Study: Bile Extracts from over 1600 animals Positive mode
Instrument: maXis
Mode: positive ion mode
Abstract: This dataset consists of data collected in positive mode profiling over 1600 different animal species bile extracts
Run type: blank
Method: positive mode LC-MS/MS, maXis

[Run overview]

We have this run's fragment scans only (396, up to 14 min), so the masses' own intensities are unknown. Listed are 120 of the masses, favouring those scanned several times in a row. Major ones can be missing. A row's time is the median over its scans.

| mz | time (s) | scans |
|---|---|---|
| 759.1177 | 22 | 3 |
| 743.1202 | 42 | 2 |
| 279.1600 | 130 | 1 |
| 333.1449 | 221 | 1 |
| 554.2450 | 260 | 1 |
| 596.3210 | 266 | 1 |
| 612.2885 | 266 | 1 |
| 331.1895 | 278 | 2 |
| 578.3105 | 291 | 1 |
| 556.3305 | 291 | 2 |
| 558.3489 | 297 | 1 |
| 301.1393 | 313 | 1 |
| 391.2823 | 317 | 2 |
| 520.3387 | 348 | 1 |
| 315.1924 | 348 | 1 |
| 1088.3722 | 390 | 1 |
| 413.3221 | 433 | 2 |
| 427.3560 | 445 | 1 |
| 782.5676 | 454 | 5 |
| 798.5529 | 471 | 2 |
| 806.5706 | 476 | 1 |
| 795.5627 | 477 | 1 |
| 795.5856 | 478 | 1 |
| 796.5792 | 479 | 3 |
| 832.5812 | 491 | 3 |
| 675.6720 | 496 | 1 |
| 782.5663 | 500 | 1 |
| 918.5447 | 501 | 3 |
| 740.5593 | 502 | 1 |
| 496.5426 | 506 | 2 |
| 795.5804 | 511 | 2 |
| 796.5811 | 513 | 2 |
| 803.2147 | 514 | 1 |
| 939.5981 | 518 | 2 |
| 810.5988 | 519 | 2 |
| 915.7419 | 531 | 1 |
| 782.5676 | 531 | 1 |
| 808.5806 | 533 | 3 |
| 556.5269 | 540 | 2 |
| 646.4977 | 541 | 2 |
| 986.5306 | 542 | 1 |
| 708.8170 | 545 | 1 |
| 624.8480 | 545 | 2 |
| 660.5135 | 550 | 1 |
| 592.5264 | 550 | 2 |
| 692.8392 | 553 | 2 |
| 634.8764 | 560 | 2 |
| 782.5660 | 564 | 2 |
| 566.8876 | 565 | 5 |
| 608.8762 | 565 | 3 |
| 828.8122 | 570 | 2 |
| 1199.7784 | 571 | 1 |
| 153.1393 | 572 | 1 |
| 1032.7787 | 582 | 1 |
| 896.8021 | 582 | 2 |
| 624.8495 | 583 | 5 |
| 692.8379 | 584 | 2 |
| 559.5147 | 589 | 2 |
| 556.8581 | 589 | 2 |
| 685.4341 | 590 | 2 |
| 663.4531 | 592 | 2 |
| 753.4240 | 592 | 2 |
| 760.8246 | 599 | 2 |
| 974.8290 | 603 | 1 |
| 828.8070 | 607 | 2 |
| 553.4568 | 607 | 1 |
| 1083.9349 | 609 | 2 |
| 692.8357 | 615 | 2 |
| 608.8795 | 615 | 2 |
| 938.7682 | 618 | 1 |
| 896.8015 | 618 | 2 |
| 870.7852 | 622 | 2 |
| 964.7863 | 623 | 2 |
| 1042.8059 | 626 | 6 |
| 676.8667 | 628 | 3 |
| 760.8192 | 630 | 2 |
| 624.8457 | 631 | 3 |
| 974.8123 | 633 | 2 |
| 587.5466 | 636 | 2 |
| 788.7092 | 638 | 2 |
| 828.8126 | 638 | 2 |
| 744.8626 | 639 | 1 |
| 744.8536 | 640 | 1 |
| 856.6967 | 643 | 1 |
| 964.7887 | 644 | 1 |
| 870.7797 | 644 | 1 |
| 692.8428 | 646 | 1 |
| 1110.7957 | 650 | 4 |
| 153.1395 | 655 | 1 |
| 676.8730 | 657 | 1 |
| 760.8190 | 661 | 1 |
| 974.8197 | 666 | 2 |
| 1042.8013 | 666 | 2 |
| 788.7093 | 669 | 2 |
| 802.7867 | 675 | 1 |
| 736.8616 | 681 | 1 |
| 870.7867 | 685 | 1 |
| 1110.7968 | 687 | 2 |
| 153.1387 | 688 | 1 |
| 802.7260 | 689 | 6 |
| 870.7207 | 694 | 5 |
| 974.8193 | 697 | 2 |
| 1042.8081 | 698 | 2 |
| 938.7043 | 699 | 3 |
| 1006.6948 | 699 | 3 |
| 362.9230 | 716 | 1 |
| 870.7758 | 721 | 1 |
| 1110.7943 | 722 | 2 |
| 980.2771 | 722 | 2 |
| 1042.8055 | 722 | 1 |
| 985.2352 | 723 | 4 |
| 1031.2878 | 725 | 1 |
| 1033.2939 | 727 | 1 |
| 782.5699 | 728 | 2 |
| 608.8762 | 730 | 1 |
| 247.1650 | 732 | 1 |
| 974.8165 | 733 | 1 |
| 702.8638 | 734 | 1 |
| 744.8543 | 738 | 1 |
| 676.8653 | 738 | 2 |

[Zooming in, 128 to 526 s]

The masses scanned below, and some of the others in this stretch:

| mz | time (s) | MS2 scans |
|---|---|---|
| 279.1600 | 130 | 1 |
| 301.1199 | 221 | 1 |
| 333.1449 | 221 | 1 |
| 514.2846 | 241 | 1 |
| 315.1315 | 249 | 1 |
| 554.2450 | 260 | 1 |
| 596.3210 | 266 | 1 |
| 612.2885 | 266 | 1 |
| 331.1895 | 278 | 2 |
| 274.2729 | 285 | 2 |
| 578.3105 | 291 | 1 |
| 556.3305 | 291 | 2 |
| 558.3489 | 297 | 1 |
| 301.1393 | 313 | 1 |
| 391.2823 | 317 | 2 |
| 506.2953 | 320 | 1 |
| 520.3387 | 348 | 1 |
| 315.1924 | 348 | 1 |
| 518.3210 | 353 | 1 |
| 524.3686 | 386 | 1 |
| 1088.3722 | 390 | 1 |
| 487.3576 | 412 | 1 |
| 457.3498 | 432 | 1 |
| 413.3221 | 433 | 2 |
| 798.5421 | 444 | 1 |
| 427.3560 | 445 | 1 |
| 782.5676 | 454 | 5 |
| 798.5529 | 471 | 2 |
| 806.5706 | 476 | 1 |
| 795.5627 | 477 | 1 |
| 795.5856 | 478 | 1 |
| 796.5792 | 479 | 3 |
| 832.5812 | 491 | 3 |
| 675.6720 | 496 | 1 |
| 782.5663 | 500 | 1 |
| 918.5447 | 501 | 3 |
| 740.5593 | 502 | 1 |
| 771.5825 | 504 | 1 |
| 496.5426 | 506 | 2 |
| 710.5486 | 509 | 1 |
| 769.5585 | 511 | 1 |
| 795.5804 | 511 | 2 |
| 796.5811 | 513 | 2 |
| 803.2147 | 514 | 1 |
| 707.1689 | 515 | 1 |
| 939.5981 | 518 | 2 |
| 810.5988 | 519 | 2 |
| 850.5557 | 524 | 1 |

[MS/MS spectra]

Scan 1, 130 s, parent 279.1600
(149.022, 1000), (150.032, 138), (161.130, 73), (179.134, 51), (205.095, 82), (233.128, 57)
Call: Ion C16H23O4+, likely [M+H]+ of C16H22O4; structure open. Confidence 0.96. Likely class: Benzene and substituted derivatives.
Peak assignments: 149.022 = C8H5O3+
Structure candidates for C16H22O4 [M+H]+, most likely first: Dibutyl phthalate, CCCCOC(=O)c1ccccc1C(=O)OCCCC, p=0.26; Diisobutyl phthalate, CC(C)COC(=O)c1ccccc1C(=O)OCC(C)C, p=0.09; Dibutyl terephthalate, CCCCOC(=O)c1ccc(C(=O)OCCCC)cc1, p=0.05; Butyl isobutyl phthalate, CCCCOC(=O)c1ccccc1C(=O)OCC(C)C, p=0.03; di-sec-butyl phthalate, CCC(C)OC(=O)c1ccccc1C(=O)OC(C)CC, p=0.03; other, p=0.54

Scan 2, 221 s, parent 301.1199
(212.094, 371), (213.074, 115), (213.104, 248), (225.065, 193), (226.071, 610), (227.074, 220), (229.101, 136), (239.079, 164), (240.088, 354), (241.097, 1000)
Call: Ion formula probably C16H17N2O4+. A better scan would help confirm this. Confidence 0.88.
Peak assignments: 241.097 = C14H13N2O2+ (C2H4O2 lost); 239.079 = C14H11N2O2+ (C2H6O2 lost); 225.065 = C13H9N2O2+ (C3H8O2 lost)

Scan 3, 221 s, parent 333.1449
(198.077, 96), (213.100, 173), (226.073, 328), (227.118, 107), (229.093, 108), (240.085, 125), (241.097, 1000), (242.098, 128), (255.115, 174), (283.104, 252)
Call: Ion C17H21N2O5+, likely [M+H]+ of C17H20N2O5; structure open. Confidence 0.94.
Peak assignments: 241.097 = C14H13N2O2+ (C3H8O3 lost); 240.085 = C11H14NO5+ (C6H7N lost); 227.118 = C14H15N2O+; 213.100 = C13H13N2O+; 198.077 = C9H12NO4+

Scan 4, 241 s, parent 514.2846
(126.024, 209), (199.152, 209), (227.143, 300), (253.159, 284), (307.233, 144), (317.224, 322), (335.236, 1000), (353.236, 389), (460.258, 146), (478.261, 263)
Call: Ion C26H44NO7S+, likely [M+H]+ of C26H43NO7S; structure open. Confidence 0.82. Likely class: Steroids and steroid derivatives.
Peak assignments: 478.261 = C26H40NO5S+ (2 H2O lost); 353.236 = C17H37O5S+; 335.236 = C24H31O+; 317.224 = C24H29+; 227.143 = C16H19O+; 199.152 = C12H23S+
Structure candidates for C26H43NO7S [M+H]+, most likely first: 7-oxo-taurodeoxycholate, CC(CCC(=O)NCCS(=O)(=O)O)C1CCC2C3C(=O)CC4CC(O)CCC4(C)C3CC(O)C12C, p=0.40; other, p=0.60

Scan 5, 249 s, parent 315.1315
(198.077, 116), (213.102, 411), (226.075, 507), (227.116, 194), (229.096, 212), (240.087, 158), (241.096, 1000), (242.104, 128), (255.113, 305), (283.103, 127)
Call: Ion C17H19N2O4+, likely [M+H]+ of C17H18N2O4; structure open. Confidence 0.88.
Peak assignments: 255.113 = C15H15N2O2+ (C2H4O2 lost); 241.096 = C14H13N2O2+ (C3H6O2 lost); 229.096 = C13H13N2O2+ (C4H6O2 lost); 227.116 = C14H15N2O+ (C3H4O3 lost); 213.102 = C13H13N2O+; 198.077 = C9H12NO4+

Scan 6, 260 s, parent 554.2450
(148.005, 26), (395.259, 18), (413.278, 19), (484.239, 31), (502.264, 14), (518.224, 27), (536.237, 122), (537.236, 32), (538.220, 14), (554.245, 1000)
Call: Ion formula probably C29H36N3O8+. A better scan would help confirm this. Confidence 0.74.
Peak assignments: 554.245 = C29H36N3O8+ precursor; 538.220 = C28H32N3O8+ (CH4 lost); 536.237 = C29H34N3O7+ (H2O lost); 518.224 = C29H32N3O6+ (2 H2O lost); 484.239 = C26H34N3O6+ (C3H2O2 lost); 395.259 = C26H35O3+

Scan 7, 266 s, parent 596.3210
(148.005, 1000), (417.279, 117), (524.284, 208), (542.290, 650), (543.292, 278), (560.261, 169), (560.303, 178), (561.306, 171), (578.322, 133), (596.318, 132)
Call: Ion C29H51NNaO8S+, likely [M+Na]+ of C29H51NO8S; structure open. Confidence 0.86.
Structure candidates for C29H51NO8S [M+Na]+, most likely first: CC(CCC(O)C(C)C(=O)NCCS(=O)(=O)O)C1CCC2C3C(O)CC4CC(O)CCC4(C)C3CC(O)C12C, p=0.10; other, p=0.90

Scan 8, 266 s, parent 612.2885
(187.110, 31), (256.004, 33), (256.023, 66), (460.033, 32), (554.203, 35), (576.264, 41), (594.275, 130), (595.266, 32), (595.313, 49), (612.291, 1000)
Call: Ion formula probably C29H51KNO8S+. Another ion of the same compound would help confirm this.

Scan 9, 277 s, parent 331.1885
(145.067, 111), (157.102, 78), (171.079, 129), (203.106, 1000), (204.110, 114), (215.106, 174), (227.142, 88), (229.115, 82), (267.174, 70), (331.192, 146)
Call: Tentatively 15-Hydroxy-7-oxodehydroabietic acid, CC(C)(O)c1ccc2c(c1)C(=O)CC1C(C)(C(=O)O)CCCC21C (C20H26O4, [M+H]+). Confidence 0.59. Likely class: Prenol lipids.
Peak assignments: 331.192 = C20H27O4+ precursor; 267.174 = C19H23O+ (CH2O2 + H2O lost); 227.142 = C16H19O+; 215.106 = C14H15O2+; 203.106 = C13H15O2+; 171.079 = C12H11O+; 157.102 = C12H13+
Structure candidates for C20H26O4 [M+H]+, most likely first: 15-Hydroxy-7-oxodehydroabietic acid, CC(C)(O)c1ccc2c(c1)C(=O)CC1C(C)(C(=O)O)CCCC21C, p=0.59; other, p=0.41

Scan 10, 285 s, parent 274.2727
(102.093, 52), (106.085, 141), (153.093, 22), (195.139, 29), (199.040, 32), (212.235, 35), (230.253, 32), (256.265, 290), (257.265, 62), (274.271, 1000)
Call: The ion is C16H36NO2+. A better scan would help confirm this. Confidence 0.90.
Peak assignments: 274.271 = C16H36NO2+ precursor; 256.265 = C16H34NO+ (H2O lost); 106.085 = C4H12NO2+
Structure candidates, most likely first: Palmitic acid, CCCCCCCCCCCCCCCC(=O)O as [M+NH4]+, p=0.27; Lauryldiethanolamine, CCCCCCCCCCCCN(CCO)CCO as [M+H]+, p=0.07; other, p=0.66

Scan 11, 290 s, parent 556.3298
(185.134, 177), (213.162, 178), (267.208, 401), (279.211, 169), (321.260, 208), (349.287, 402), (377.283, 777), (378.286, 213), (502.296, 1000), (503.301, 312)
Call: Ion C29H50NO7S+, likely [M+H]+ of C29H49NO7S; structure open. Confidence 0.73. Likely class: Steroids and steroid derivatives.
Peak assignments: 502.296 = C29H44NO4S+ (3 H2O lost); 377.283 = C27H37O+; 349.287 = C26H37+; 321.260 = C21H37S+; 279.211 = C21H27+; 267.208 = C20H27+; 213.162 = C16H21+; 185.134 = C11H21S+
Structure candidates for C29H49NO7S [M+H]+, most likely first: CC(=CCCC(C)C1CCC2C3C(O)CC4CC(O)CCC4(C)C3CC(O)C12C)C(=O)NCCS(=O)(=O)O (in silico), p=0.12; other, p=0.88

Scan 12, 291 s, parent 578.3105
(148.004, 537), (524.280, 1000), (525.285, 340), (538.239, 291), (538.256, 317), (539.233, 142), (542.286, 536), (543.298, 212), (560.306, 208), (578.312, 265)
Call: Comes out with scan 11, and together they fit one molecule, C29H49NO7S, as [M+H]+ there and [M+Na]+ here. The ion is then C29H49NNaO7S+.
Peak assignments: 578.312 = C29H49NNaO7S+ precursor; 560.306 = C29H47NNaO6S+ (H2O lost); 148.004 = C2H7NNaO3S+
Structure candidates for C29H49NO7S [M+Na]+, most likely first: CC(=CCCC(C)C1CCC2C3C(O)CC4CC(O)CCC4(C)C3CC(O)C12C)C(=O)NCCS(=O)(=O)O (in silico), p=0.14; other, p=0.86

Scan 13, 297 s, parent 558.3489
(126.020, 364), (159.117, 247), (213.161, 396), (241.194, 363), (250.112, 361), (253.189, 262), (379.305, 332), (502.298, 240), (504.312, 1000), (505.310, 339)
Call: The ion is C29H52NO7S+. A better scan would help confirm this. Confidence 0.96.
Peak assignments: 504.312 = C29H46NO4S+ (3 H2O lost); 250.112 = C10H20NO4S+; 241.194 = C18H25+; 159.117 = C12H15+; 126.020 = C2H8NO3S+
Structure candidates for C29H51NO7S [M+H]+, most likely first: CC(CCCC(C)C1CCC2C3C(O)CC4CC(O)CCC4(C)C3CC(O)C12C)C(=O)NCCS(=O)(=O)O, p=0.18; CC(CCCC(C)C1CCC2C3C(O)CC4CC(O)CC(O)C4(C)C3CCC12C)C(=O)NCCS(=O)(=O)O, p=0.06; other, p=0.76

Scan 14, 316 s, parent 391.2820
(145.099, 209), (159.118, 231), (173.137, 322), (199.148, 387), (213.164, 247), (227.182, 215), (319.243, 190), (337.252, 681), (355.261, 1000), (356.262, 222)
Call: The ion is C24H39O4+. Confidence 1.00. Likely class: Steroids and steroid derivatives.
Peak assignments: 355.261 = C24H35O2+ (2 H2O lost); 337.252 = C24H33O+ (3 H2O lost); 319.243 = C24H31+; 213.164 = C16H21+; 199.148 = C15H19+; 159.118 = C12H15+

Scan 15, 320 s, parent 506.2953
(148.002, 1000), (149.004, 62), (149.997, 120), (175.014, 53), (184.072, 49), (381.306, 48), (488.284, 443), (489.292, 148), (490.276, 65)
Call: Taurolithocholic acid, CC(CCC(=O)NCCS(=O)(=O)O)C1CCC2C3CCC4CC(O)CCC4(C)C3CCC12C or a close isomer (C26H45NO5S, [M+Na]+). Confidence 0.99. Likely class: Steroids and steroid derivatives.
Peak assignments: 488.284 = C26H43NNaO4S+ (H2O lost); 149.997 = C5H5NNaOS+
Structure candidates for C26H45NO5S [M+Na]+, most likely first: Taurolithocholic acid, CC(CCC(=O)NCCS(=O)(=O)O)C1CCC2C3CCC4CC(O)CCC4(C)C3CCC12C, p=0.07; CC(CCC(=O)NCCS(=O)(=O)O)C1CCC2C3C(O)CC4CCCCC4(C)C3CCC12C, p=0.06; CC(CCC(=O)NCCS(=O)(=O)O)C1CCC2C3CCC4CC(O)CCC4(C)C3CC(C)C12, p=0.03; other, p=0.84

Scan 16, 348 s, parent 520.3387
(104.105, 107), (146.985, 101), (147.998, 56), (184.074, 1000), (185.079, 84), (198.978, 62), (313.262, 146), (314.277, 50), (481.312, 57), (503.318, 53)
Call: A weak lead: LPC 18:2, C26H50NO7P, [M+H]+. Confidence 0.51.
Peak assignments: 198.978 = C7H4O5P+; 146.985 = C4H4O4P+

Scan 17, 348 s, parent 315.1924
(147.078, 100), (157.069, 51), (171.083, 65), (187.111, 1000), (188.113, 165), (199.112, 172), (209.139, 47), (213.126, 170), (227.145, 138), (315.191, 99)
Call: The ion is C18H28NaO3+. Another ion of the same compound would help confirm this. Confidence 0.98.
Peak assignments: 315.191 = C18H28NaO3+ precursor; 147.078 = C8H12NaO+

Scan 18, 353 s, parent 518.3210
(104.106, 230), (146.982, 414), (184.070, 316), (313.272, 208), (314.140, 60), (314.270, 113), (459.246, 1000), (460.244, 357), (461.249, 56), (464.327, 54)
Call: [M+Na]+ of LPC 16:0, C24H50NO7P. Confidence 0.94.
Peak assignments: 460.244 = C20H40NNaO7P+ (C4H10 lost); 459.246 = C21H41NaO7P+ (C3H9N lost); 314.270 = C18H36NO3+; 313.272 = C19H37O3+; 146.982 = C2H5NaO4P+; 104.106 = C5H14NO+

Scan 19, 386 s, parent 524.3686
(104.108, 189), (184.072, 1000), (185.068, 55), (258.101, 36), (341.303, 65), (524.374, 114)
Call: Level 3: LPC 18:0 | C26H54NO7P | [M+H]+. The spectrum gives chain length, not branching or attachment site.
Peak assignments: 524.374 = C26H55NO7P+ precursor; 341.303 = C21H41O3+; 184.072 = C5H15NO4P+; 104.108 = C5H14NO+

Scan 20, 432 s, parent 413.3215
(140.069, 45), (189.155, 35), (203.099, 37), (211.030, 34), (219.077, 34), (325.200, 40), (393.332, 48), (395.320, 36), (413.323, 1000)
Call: Ion formula probably C28H43O2+. What was isolated is the M+2 isotope of that ion.

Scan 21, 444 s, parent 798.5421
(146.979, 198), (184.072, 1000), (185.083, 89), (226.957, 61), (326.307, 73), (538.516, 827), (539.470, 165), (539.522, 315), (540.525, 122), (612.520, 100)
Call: Likely the lipid PI-Cer 34:0;O3 (C40H80NO12P, [M+H]+). Confidence 0.70.
Peak assignments: 612.520 = C36H70NO6+; 538.516 = C34H68NO3+; 326.307 = C20H40NO2+; 184.072 = C5H15NO4P+

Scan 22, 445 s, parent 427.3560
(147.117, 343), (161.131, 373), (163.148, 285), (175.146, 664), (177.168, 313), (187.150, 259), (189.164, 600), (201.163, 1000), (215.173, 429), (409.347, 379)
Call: The ion is C29H47O2+. Confidence 1.00.
Peak assignments: 409.347 = C29H45O+ (H2O lost); 201.163 = C15H21+; 189.164 = C14H21+; 187.150 = C14H19+; 175.146 = C13H19+; 163.148 = C12H19+; 161.131 = C12H17+; 147.117 = C11H15+

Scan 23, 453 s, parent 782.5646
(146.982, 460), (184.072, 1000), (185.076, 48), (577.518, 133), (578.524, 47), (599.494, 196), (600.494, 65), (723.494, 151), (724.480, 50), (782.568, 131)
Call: The ion is C42H82NNaO8P+. Confidence 0.97. Likely class: Glycerophospholipids.
Peak assignments: 723.494 = C39H73NaO8P+ (C3H9N lost); 600.494 = C36H67NNaO4+; 146.982 = C2H5NaO4P+

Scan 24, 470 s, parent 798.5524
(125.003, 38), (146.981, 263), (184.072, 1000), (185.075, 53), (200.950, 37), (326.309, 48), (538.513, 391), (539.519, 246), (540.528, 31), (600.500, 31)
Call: Ion C40H81NO12P+, likely [M+H]+ of C40H80NO12P; structure open. Confidence 0.93. Likely class: Sphingolipids.
Peak assignments: 539.519 = C38H67O+; 184.072 = C5H15NO4P+

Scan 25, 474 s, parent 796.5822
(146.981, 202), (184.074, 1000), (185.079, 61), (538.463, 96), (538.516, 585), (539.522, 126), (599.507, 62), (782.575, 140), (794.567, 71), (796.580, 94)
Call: Ion formula probably C45H83NO8P+.
Peak assignments: 796.580 = C45H83NO8P+ precursor; 782.575 = C44H81NO8P+ (CH2 lost); 599.507 = C39H67O4+; 538.516 = C34H68NO3+

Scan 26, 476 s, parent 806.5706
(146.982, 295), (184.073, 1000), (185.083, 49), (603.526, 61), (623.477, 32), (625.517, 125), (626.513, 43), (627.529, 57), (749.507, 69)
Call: Ion C46H81NO8P+, likely [M+H]+ of C46H80NO8P; structure open. Confidence 0.86.
Peak assignments: 749.507 = C43H74O8P+ (C3H7N lost); 184.073 = C5H15NO4P+

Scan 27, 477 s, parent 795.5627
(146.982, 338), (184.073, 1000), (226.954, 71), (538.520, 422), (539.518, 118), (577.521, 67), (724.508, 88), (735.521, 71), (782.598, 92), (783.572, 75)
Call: Ion C44H80N2O8P+, likely [M+NH4]+ of C44H76NO8P; structure open. Confidence 0.76.
Peak assignments: 724.508 = C44H71NO5P+; 538.520 = C34H68NO3+; 184.073 = C5H15NO4P+

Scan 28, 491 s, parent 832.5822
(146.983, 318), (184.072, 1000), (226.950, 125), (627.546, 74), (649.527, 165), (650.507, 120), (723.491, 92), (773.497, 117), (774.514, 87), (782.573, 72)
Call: Ion C48H83NO8P+, likely [M+H]+ of C48H82NO8P; structure open. Confidence 0.74.
Peak assignments: 782.573 = C44H81NO8P+ (C4H2 lost); 723.491 = C41H72O8P+; 184.072 = C5H15NO4P+; 146.983 = C4H4O4P+

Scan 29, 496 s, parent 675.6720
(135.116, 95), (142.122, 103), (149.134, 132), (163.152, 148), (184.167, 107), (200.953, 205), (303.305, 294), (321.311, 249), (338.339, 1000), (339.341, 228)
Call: A weak lead: FA 22:1 amide, C22H43NO, [2M+H]+. Another ion of the same compound would help confirm this. Confidence 0.54.
Peak assignments: 338.339 = C22H44NO+; 303.305 = C22H39+; 142.122 = C8H16NO+; 135.116 = C10H15+

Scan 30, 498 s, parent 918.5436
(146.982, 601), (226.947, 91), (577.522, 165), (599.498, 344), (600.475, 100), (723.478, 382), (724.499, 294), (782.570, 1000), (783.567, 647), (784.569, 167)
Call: Ion formula probably C48H82NNaO12P+. Another ion of the same compound would help confirm this. Confidence 0.60.
Peak assignments: 577.522 = C37H69O4+; 146.982 = C2H5NaO4P+

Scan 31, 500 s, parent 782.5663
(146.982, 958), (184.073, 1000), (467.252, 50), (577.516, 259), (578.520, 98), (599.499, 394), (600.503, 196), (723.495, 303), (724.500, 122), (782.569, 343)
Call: The ion is C42H82NNaO8P+. Confidence 0.97. Likely class: Glycerophospholipids.
Peak assignments: 782.569 = C42H82NNaO8P+ precursor; 723.495 = C39H73NaO8P+ (C3H9N lost); 467.252 = C23H41NaO6P+; 146.982 = C2H5NaO4P+

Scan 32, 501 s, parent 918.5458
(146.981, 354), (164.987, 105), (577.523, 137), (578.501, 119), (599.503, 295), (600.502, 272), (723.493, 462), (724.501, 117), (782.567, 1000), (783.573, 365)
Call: Ion formula probably C48H82NNaO12P+. Another ion of the same compound would help confirm this. Confidence 0.66.
Peak assignments: 577.523 = C37H69O4+; 146.981 = C2H5NaO4P+

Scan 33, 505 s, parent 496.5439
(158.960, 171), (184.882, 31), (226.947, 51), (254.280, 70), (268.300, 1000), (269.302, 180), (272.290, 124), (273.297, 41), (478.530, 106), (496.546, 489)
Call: Ion formula probably C33H70NO+. Confidence 0.66.
Peak assignments: 496.546 = C33H70NO+ precursor; 478.530 = C33H68N+ (H2O lost); 268.300 = C18H38N+

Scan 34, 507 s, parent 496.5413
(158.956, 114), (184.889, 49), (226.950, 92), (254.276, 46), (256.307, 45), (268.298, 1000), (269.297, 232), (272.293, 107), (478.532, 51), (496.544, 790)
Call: Ranked ion formulas (unconfirmed): C33H70NO+ 0.56. If right, neutral C33H69NO, [M+H]+. Under C33H70NO+: fragment formulas: 478.532 C33H68N+, 272.293 C17H38NO+, 268.298 C18H38N+. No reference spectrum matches.

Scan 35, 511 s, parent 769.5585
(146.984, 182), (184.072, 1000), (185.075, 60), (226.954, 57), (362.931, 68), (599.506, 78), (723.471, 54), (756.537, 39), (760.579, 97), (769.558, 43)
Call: The ion is C43H79NO8P+. Confidence 0.93. Likely class: Glycerophospholipids. What was isolated is the M+1 isotope of that ion.

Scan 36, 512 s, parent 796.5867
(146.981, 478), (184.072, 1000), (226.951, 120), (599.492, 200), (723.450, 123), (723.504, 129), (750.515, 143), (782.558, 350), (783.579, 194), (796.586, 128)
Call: Ion formula probably C45H83NO8P+.
Peak assignments: 796.586 = C45H83NO8P+ precursor; 184.072 = C5H15NO4P+

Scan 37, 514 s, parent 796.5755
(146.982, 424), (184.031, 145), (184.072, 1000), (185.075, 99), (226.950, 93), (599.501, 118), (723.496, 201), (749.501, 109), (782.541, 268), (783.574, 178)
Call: The ion is C45H83NO8P+. Confidence 0.96. Likely class: Glycerophospholipids. A better scan would help confirm this.
Peak assignments: 723.496 = C41H72O8P+ (C4H11N lost); 599.501 = C39H67O4+; 184.072 = C5H15NO4P+

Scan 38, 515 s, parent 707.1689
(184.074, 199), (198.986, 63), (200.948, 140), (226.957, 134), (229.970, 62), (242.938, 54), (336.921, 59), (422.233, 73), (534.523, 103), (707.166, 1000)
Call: Reads as siloxane background ion. A better scan would help confirm this. Confidence 0.93.

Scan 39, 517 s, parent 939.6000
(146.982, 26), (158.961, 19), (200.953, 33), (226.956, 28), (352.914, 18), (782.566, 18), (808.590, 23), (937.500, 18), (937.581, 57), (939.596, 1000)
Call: Ion formula probably C51H88O13P+. A better scan would help confirm this.

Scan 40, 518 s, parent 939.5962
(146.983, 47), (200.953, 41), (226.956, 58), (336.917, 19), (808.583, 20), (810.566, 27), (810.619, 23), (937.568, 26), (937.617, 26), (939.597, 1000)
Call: A weak lead: PI 42:6, C51H87O13P, [M+H]+. A better scan would help confirm this. Confidence 0.68.
Peak assignments: 939.597 = C51H88O13P+ precursor; 146.983 = C4H4O4P+

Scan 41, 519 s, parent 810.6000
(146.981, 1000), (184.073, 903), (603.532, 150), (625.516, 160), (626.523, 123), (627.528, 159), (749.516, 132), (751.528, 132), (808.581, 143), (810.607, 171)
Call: Ion formula probably C46H85NO8P+. Confidence 0.78.
Peak assignments: 810.607 = C46H85NO8P+ precursor; 751.528 = C43H76O8P+ (C3H9N lost); 603.532 = C39H71O4+; 184.073 = C5H15NO4P+

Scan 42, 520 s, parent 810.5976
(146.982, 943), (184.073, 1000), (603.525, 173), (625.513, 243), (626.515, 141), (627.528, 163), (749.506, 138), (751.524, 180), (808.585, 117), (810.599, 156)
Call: Ion C46H85NO8P+, likely [M+H]+ of C46H84NO8P; structure open. Confidence 0.93. Likely class: Glycerophospholipids.
Peak assignments: 810.599 = C46H85NO8P+ precursor; 751.524 = C43H76O8P+ (C3H9N lost); 184.073 = C5H15NO4P+

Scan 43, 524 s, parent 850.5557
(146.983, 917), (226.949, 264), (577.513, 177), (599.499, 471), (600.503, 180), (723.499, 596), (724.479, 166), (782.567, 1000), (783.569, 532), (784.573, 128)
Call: Ion formula probably C45H82NNaO10P+. Another ion of the same compound would help confirm this. Confidence 0.75.

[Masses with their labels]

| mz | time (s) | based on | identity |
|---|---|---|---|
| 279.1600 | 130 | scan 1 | probably C16H22O4 [M+H]+ |
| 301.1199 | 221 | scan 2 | tentatively C16H17N2O4+ |
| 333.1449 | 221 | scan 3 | probably C17H20N2O5 [M+H]+ |
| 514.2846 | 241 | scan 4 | probably C26H43NO7S [M+H]+ |
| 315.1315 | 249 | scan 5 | probably C17H18N2O4 [M+H]+ |
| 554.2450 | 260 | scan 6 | tentatively C29H36N3O8+ |
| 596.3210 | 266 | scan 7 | probably C29H51NO8S [M+Na]+ |
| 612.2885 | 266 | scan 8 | tentatively C29H51KNO8S+ |
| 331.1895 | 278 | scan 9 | tentatively 15-Hydroxy-7-oxodehydroabietic acid, C20H26O4 [M+H]+ |
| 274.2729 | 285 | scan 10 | probably C16H36NO2+ |
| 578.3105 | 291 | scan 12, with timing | probably [M+Na]+ of the molecule that gives 556.3305 (C29H49NO7S) |
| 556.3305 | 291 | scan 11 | probably C29H49NO7S [M+H]+ |
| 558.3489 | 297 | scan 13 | probably C29H52NO7S+ |
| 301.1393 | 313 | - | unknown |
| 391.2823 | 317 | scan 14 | C24H39O4+ |
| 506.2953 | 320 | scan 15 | Taurolithocholic acid or an isomer, C26H45NO5S [M+Na]+ |
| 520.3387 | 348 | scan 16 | tentatively LPC 18:2, C26H50NO7P [M+H]+ |
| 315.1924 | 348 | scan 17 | probably C18H28NaO3+ |
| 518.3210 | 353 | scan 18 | LPC 16:0, C24H50NO7P [M+Na]+ |
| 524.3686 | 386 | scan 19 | LPC 18:0, C26H54NO7P [M+H]+ |
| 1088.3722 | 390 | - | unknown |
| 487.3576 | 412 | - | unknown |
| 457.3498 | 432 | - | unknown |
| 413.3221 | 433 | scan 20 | perhaps an isotope peak of C28H43O2+ |
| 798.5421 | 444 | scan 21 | likely PI-Cer 34:0;O3, C40H80NO12P [M+H]+ |
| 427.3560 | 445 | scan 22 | C29H47O2+ |
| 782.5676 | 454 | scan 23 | C42H82NNaO8P+ |
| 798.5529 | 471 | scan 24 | probably C40H80NO12P [M+H]+ |
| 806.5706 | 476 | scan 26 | probably C46H80NO8P [M+H]+ |
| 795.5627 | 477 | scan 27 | probably C44H76NO8P [M+NH4]+ |
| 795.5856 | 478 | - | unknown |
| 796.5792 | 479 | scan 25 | tentatively C45H83NO8P+ |
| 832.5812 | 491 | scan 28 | probably C48H82NO8P [M+H]+ |
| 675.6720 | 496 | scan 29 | tentatively FA 22:1 amide, C22H43NO [2M+H]+, usually a lab contaminant |
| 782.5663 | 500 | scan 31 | C42H82NNaO8P+ |
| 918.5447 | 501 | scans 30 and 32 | tentatively C48H82NNaO12P+ |
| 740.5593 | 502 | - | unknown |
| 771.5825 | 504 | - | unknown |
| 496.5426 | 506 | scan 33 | tentatively C33H70NO+ |
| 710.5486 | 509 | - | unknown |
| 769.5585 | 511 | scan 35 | perhaps an isotope peak of C43H79NO8P+ |
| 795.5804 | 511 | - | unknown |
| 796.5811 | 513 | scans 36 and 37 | tentatively C45H83NO8P+ |
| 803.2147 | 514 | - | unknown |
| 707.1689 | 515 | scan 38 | probably a siloxane background ion |
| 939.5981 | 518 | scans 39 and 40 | tentatively PI 42:6, C51H87O13P [M+H]+ |
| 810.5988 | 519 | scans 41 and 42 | probably C46H84NO8P [M+H]+ |
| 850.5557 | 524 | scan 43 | tentatively C45H82NNaO10P+ |

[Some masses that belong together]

- At 291 s, 2 masses probably come from one molecule, C29H49NO7S: 556.3305 [M+H]+ and 578.3105 [M+Na]+.